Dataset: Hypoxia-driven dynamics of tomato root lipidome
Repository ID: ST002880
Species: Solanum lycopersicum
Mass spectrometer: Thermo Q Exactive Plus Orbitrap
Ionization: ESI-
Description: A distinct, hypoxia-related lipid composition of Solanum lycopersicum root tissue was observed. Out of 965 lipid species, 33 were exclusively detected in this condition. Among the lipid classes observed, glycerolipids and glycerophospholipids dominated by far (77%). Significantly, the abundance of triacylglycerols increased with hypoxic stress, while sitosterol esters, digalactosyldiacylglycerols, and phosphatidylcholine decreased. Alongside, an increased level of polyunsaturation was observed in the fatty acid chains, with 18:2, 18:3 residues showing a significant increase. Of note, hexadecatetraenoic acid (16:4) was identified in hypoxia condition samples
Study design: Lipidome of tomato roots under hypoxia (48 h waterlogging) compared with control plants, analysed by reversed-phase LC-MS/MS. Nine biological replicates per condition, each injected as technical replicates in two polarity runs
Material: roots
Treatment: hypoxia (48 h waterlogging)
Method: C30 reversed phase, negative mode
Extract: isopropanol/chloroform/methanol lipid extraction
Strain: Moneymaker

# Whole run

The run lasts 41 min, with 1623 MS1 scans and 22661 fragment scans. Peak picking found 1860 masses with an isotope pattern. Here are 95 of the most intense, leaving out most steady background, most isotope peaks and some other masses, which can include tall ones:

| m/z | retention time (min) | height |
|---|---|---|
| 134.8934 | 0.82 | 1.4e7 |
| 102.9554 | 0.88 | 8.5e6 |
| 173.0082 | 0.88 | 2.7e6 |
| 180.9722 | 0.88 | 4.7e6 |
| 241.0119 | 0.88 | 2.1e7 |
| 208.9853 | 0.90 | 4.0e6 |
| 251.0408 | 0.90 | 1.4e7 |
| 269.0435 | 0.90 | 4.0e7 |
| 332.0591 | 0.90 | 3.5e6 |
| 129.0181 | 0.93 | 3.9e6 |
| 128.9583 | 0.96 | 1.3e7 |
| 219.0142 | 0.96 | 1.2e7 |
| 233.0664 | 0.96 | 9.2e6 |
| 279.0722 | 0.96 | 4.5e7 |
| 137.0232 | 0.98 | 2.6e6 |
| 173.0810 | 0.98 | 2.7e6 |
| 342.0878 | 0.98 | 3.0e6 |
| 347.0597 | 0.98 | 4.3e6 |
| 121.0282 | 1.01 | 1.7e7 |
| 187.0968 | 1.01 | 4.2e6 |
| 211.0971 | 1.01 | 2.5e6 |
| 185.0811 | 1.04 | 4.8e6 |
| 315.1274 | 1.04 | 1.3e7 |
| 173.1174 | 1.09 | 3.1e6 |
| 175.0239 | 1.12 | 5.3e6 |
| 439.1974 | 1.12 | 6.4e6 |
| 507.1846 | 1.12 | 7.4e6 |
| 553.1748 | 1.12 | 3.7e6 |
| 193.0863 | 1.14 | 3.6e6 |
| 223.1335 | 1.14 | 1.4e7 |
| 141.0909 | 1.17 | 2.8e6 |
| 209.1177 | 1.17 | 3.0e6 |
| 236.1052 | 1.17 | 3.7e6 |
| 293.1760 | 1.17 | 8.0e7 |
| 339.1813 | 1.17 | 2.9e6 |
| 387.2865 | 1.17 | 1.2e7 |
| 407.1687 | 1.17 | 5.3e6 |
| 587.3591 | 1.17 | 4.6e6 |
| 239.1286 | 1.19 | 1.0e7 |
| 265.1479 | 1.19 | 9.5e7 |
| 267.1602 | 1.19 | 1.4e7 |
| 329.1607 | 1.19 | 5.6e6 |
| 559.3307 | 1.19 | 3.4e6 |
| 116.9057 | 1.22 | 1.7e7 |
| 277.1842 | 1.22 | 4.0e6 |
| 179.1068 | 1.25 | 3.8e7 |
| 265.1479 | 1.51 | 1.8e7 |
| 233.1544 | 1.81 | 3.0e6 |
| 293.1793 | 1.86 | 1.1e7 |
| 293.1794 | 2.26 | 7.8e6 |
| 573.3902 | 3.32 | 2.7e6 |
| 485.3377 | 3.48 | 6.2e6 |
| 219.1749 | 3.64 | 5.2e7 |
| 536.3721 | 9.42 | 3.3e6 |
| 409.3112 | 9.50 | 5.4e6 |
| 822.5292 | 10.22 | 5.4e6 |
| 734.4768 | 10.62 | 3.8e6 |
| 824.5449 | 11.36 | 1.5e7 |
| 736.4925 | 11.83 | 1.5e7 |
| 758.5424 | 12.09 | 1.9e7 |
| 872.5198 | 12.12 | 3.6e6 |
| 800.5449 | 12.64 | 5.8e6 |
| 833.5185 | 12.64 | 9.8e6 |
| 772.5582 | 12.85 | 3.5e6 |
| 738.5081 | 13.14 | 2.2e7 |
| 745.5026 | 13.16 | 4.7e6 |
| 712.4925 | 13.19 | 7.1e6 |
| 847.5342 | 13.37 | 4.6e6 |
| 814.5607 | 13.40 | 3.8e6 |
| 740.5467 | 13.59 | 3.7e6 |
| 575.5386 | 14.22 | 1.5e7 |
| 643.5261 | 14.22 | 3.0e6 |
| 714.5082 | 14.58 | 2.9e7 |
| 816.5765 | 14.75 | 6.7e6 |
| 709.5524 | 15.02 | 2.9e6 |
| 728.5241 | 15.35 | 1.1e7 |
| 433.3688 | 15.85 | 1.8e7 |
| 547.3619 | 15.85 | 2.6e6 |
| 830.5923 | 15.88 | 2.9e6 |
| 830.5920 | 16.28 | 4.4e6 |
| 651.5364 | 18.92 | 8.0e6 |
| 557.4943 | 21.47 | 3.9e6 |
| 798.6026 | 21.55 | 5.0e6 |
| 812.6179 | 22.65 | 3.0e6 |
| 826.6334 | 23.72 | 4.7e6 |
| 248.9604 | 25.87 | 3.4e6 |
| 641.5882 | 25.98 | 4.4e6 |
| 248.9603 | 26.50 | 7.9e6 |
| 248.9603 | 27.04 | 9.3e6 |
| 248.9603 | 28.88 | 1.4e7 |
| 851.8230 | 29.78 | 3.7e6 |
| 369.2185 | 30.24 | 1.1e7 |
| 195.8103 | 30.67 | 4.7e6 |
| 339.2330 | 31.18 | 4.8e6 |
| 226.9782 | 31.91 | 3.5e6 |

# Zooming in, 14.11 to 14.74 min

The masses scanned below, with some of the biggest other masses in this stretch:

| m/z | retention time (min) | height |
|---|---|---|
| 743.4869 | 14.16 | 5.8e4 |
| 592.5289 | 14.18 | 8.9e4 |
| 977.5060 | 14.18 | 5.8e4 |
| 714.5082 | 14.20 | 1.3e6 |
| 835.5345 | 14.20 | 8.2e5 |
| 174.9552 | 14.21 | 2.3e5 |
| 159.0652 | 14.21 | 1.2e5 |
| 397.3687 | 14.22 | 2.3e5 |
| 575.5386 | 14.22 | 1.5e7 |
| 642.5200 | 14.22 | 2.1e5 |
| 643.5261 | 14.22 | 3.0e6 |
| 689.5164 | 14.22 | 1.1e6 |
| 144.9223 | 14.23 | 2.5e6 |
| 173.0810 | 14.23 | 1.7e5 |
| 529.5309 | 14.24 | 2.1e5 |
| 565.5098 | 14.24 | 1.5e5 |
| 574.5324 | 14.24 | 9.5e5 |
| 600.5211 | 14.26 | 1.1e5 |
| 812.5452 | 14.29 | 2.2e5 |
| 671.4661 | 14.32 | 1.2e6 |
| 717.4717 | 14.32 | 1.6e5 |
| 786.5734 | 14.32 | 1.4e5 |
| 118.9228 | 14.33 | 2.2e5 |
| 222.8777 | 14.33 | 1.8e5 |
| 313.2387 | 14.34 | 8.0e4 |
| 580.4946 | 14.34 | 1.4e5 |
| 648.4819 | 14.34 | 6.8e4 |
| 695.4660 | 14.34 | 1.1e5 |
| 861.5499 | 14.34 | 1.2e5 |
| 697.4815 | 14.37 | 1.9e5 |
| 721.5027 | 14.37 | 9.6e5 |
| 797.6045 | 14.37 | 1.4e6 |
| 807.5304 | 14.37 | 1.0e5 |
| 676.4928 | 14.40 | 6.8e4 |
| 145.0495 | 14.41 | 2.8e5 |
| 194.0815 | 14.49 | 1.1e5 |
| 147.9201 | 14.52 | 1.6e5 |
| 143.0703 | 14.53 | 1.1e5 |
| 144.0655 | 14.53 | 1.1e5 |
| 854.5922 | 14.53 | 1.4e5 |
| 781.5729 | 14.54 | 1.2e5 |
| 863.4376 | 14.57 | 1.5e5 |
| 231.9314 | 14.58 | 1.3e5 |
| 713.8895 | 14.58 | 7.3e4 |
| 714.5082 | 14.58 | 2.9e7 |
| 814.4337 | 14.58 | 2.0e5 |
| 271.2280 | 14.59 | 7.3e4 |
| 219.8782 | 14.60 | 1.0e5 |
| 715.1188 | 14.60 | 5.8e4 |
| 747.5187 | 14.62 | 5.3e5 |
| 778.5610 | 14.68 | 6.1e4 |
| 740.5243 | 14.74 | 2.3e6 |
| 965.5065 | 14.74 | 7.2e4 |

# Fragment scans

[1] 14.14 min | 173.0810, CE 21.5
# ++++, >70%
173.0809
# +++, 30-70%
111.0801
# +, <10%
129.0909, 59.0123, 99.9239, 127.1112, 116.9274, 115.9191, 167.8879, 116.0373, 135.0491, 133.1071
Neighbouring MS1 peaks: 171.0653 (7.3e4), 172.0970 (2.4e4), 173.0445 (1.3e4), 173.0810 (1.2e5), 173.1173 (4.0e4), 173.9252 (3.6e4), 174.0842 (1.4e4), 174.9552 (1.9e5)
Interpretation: Reads as inorganic or metal-containing ion. This scan alone may not settle the call.

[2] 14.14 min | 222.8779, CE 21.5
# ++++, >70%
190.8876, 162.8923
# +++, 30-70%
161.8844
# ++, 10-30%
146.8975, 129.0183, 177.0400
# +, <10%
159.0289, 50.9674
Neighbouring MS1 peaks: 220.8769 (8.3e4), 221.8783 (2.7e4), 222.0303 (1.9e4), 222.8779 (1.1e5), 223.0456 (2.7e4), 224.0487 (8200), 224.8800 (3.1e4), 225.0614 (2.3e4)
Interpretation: Reads as inorganic or metal-containing ion.

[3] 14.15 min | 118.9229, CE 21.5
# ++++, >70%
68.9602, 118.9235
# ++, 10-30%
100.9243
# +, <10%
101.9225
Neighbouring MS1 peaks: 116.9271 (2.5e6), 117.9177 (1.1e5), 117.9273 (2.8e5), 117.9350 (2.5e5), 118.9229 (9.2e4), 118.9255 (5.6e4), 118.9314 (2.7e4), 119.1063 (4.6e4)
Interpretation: Reads as inorganic or metal-containing ion. The spectrum may be mixed.

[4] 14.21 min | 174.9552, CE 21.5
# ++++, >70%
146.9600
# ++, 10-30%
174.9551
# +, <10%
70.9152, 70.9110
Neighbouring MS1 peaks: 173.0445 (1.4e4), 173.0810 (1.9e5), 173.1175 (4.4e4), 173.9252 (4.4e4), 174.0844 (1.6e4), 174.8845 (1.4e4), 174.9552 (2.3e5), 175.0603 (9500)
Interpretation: Losses from the precursor: CO to 146.9600. Best ion formula, uncertain: C4ClN2O4-.
Chance of each structure for C4HClN2O4 [M-H]-: O=C1NC(=O)C(=O)N(Cl)C1=O (in silico): 11% | 1-chloro-1,3-diazinane-2,4,5,6-tetrone, O=C1NC(=O)N(Cl)C(=O)C1=O: 9% | none of these: 80%

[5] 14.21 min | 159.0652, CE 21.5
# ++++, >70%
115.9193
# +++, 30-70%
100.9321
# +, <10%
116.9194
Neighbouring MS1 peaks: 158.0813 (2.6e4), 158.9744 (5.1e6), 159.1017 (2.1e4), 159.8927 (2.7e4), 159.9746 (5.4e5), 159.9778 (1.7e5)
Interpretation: Reads as inorganic or metal-containing ion. The spectrum may be mixed.

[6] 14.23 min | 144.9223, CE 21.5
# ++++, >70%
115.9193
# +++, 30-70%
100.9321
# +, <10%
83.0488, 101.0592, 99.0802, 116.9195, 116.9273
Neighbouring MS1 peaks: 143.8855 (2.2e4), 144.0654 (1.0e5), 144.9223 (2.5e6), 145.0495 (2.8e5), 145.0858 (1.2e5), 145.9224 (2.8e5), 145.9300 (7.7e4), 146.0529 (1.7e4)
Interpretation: Reads as inorganic or metal-containing ion.

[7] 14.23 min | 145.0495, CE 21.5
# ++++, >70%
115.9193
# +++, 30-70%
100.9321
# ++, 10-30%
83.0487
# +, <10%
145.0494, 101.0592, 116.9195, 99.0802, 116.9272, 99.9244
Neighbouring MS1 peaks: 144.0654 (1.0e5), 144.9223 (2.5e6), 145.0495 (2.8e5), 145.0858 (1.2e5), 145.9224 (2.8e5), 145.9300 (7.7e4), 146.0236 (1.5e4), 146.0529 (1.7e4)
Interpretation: Reads as inorganic or metal-containing ion. The spectrum may be mixed.

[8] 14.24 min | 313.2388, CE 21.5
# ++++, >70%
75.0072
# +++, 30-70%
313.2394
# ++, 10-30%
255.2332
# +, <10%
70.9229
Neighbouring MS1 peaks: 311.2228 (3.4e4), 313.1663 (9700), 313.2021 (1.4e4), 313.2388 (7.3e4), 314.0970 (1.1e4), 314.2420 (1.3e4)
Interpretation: Ion formula C18H33O4-; adduct and structure open. Some main peaks are unassigned, so the spectrum may be mixed.

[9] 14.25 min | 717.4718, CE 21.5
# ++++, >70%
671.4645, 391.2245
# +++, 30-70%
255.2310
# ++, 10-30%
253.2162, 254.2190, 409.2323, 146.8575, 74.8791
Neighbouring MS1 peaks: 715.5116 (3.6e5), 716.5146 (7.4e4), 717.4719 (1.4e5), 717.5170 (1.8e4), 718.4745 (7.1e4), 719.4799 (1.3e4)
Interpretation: Ion formula C38H70O10P-; adduct and structure open. Class: Glycerophospholipids.

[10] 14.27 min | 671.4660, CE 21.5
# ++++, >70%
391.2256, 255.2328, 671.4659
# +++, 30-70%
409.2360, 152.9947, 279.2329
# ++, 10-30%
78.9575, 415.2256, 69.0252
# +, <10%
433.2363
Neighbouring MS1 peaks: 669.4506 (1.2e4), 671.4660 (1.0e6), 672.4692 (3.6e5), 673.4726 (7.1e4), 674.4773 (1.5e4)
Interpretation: phosphatidic acid; PA 16:0_18:2; C37H69O8P; [M-H]-.

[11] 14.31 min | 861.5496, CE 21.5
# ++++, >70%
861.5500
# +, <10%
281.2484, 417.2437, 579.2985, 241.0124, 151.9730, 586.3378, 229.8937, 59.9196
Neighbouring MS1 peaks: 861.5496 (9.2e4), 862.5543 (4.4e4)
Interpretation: [M-H]- of PI 18:1_18:1, C45H83O13P (rule-based lipid annotation). Chain lengths come from the fragments; sn-positions and double-bond positions are open.

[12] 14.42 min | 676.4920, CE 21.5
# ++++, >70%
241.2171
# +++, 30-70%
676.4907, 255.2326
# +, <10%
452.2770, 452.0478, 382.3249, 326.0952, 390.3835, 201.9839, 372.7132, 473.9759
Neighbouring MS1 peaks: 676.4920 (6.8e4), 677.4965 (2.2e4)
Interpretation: Ion formula C36H71NO8P-; adduct and structure open.

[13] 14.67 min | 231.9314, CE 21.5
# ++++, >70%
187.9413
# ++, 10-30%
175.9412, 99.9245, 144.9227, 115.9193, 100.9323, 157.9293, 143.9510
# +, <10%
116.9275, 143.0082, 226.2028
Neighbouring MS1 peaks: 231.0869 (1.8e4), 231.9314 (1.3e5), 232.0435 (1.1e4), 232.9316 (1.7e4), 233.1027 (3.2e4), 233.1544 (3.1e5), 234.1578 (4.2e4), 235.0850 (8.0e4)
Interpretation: Reads as inorganic or metal-containing ion.

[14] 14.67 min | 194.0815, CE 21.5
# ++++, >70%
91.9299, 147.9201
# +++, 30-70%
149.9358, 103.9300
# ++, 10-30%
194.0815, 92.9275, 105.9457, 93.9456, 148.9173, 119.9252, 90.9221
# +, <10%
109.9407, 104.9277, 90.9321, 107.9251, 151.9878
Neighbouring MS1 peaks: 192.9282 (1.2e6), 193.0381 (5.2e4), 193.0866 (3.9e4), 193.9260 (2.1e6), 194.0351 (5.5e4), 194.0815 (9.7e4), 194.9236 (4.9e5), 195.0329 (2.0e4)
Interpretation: Reads as inorganic or metal-containing ion. The spectrum may be mixed.

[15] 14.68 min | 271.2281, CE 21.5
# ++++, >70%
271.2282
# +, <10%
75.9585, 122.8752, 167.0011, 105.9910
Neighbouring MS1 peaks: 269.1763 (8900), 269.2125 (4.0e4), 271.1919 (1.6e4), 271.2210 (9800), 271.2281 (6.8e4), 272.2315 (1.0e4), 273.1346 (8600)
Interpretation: Best ion formula, uncertain: C16H31O3-.

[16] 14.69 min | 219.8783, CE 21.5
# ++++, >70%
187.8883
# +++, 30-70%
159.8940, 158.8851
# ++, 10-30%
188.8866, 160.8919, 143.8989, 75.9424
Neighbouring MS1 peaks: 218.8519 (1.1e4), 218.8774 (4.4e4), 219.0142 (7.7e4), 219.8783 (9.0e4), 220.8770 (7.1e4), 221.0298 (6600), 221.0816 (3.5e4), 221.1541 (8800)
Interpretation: Reads as inorganic or metal-containing ion.

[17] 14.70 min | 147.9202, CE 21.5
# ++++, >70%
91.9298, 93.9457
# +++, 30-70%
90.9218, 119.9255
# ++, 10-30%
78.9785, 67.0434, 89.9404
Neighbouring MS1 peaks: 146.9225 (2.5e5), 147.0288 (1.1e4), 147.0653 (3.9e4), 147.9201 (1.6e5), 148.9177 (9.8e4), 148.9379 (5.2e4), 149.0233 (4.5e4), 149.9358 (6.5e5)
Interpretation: Reads as inorganic or metal-containing ion.

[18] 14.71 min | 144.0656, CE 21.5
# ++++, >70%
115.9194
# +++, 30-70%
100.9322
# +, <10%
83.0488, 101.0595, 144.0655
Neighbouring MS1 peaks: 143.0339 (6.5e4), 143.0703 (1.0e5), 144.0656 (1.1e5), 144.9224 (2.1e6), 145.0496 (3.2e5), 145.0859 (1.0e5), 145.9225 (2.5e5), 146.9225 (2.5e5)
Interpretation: Reads as inorganic or metal-containing ion.

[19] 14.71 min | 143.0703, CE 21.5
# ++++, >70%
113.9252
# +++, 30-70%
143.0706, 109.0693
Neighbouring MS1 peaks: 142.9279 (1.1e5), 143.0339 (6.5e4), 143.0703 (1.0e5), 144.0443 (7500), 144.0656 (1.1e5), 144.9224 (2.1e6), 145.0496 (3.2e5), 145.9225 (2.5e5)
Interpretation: Reads as inorganic or metal-containing ion. This scan alone may not settle the call. The spectrum may be mixed.

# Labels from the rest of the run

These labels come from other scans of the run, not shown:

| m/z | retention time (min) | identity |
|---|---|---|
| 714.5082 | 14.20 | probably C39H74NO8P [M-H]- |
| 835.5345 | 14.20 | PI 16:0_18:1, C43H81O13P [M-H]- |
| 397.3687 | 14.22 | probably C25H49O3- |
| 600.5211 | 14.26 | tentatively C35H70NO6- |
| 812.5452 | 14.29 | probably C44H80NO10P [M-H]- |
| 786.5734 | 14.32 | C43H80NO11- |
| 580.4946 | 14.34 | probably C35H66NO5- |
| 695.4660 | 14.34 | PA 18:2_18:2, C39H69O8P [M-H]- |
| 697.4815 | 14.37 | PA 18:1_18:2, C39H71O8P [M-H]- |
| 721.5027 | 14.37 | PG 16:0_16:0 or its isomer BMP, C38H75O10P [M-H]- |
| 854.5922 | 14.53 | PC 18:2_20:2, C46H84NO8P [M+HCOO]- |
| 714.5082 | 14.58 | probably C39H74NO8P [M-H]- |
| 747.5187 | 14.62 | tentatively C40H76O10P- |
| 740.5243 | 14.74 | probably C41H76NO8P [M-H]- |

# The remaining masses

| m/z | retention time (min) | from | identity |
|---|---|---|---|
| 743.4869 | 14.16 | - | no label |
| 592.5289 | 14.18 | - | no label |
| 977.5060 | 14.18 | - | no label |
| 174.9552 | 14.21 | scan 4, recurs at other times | tentatively C4ClN2O4- (perhaps background, or a peak's tail) |
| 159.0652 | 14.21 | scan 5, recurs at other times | probably an inorganic or metal-containing ion (perhaps background, or a peak's tail) |
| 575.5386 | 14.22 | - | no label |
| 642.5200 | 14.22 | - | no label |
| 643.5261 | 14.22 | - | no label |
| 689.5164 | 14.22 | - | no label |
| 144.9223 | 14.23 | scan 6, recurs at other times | probably an inorganic or metal-containing ion (perhaps background, or a peak's tail) |
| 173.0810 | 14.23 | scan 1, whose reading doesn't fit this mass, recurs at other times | no label (perhaps background, or a peak's tail) |
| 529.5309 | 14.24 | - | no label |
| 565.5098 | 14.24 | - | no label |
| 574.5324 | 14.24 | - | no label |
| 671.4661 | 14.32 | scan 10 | PA 16:0_18:2, C37H69O8P [M-H]- |
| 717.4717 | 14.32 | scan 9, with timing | probably [M+HCOO]- of the molecule that gives 671.4661 (PA 16:0_18:2) |
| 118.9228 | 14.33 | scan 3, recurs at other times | probably an inorganic or metal-containing ion (perhaps background, or a peak's tail) |
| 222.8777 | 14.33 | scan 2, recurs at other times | probably an inorganic or metal-containing ion (perhaps background, or a peak's tail) |
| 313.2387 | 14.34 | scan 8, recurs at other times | probably C18H33O4- (the spectrum may be mixed) (perhaps background, or a peak's tail) |
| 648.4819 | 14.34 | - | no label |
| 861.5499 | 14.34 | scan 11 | PI 18:1_18:1, C45H83O13P [M-H]- |
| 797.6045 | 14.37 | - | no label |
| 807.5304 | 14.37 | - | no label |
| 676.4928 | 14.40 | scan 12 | C36H71NO8P- |
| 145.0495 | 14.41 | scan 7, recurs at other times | probably an inorganic or metal-containing ion (perhaps background, or a peak's tail) |
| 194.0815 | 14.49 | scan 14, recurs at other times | probably an inorganic or metal-containing ion (perhaps background, or a peak's tail) |
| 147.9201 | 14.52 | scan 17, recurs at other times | probably an inorganic or metal-containing ion (perhaps background, or a peak's tail) |
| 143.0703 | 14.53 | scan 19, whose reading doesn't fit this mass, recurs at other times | no label (perhaps background, or a peak's tail) |
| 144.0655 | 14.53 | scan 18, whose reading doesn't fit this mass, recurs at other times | no label (perhaps background, or a peak's tail) |
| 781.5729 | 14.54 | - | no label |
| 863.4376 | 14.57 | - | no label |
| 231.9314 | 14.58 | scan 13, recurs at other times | probably an inorganic or metal-containing ion (perhaps background, or a peak's tail) |
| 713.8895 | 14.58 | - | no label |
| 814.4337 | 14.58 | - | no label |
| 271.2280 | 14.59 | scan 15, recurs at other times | tentatively C16H31O3- (perhaps background, or a peak's tail) |
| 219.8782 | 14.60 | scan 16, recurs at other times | probably an inorganic or metal-containing ion (perhaps background, or a peak's tail) |
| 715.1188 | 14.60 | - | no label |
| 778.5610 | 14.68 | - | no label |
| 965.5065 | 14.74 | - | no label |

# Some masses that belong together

- At 14.32 min, 2 masses probably come from one molecule, PA 16:0_18:2 (C37H69O8P): 671.4661 [M-H]- and 717.4717 [M+HCOO]-.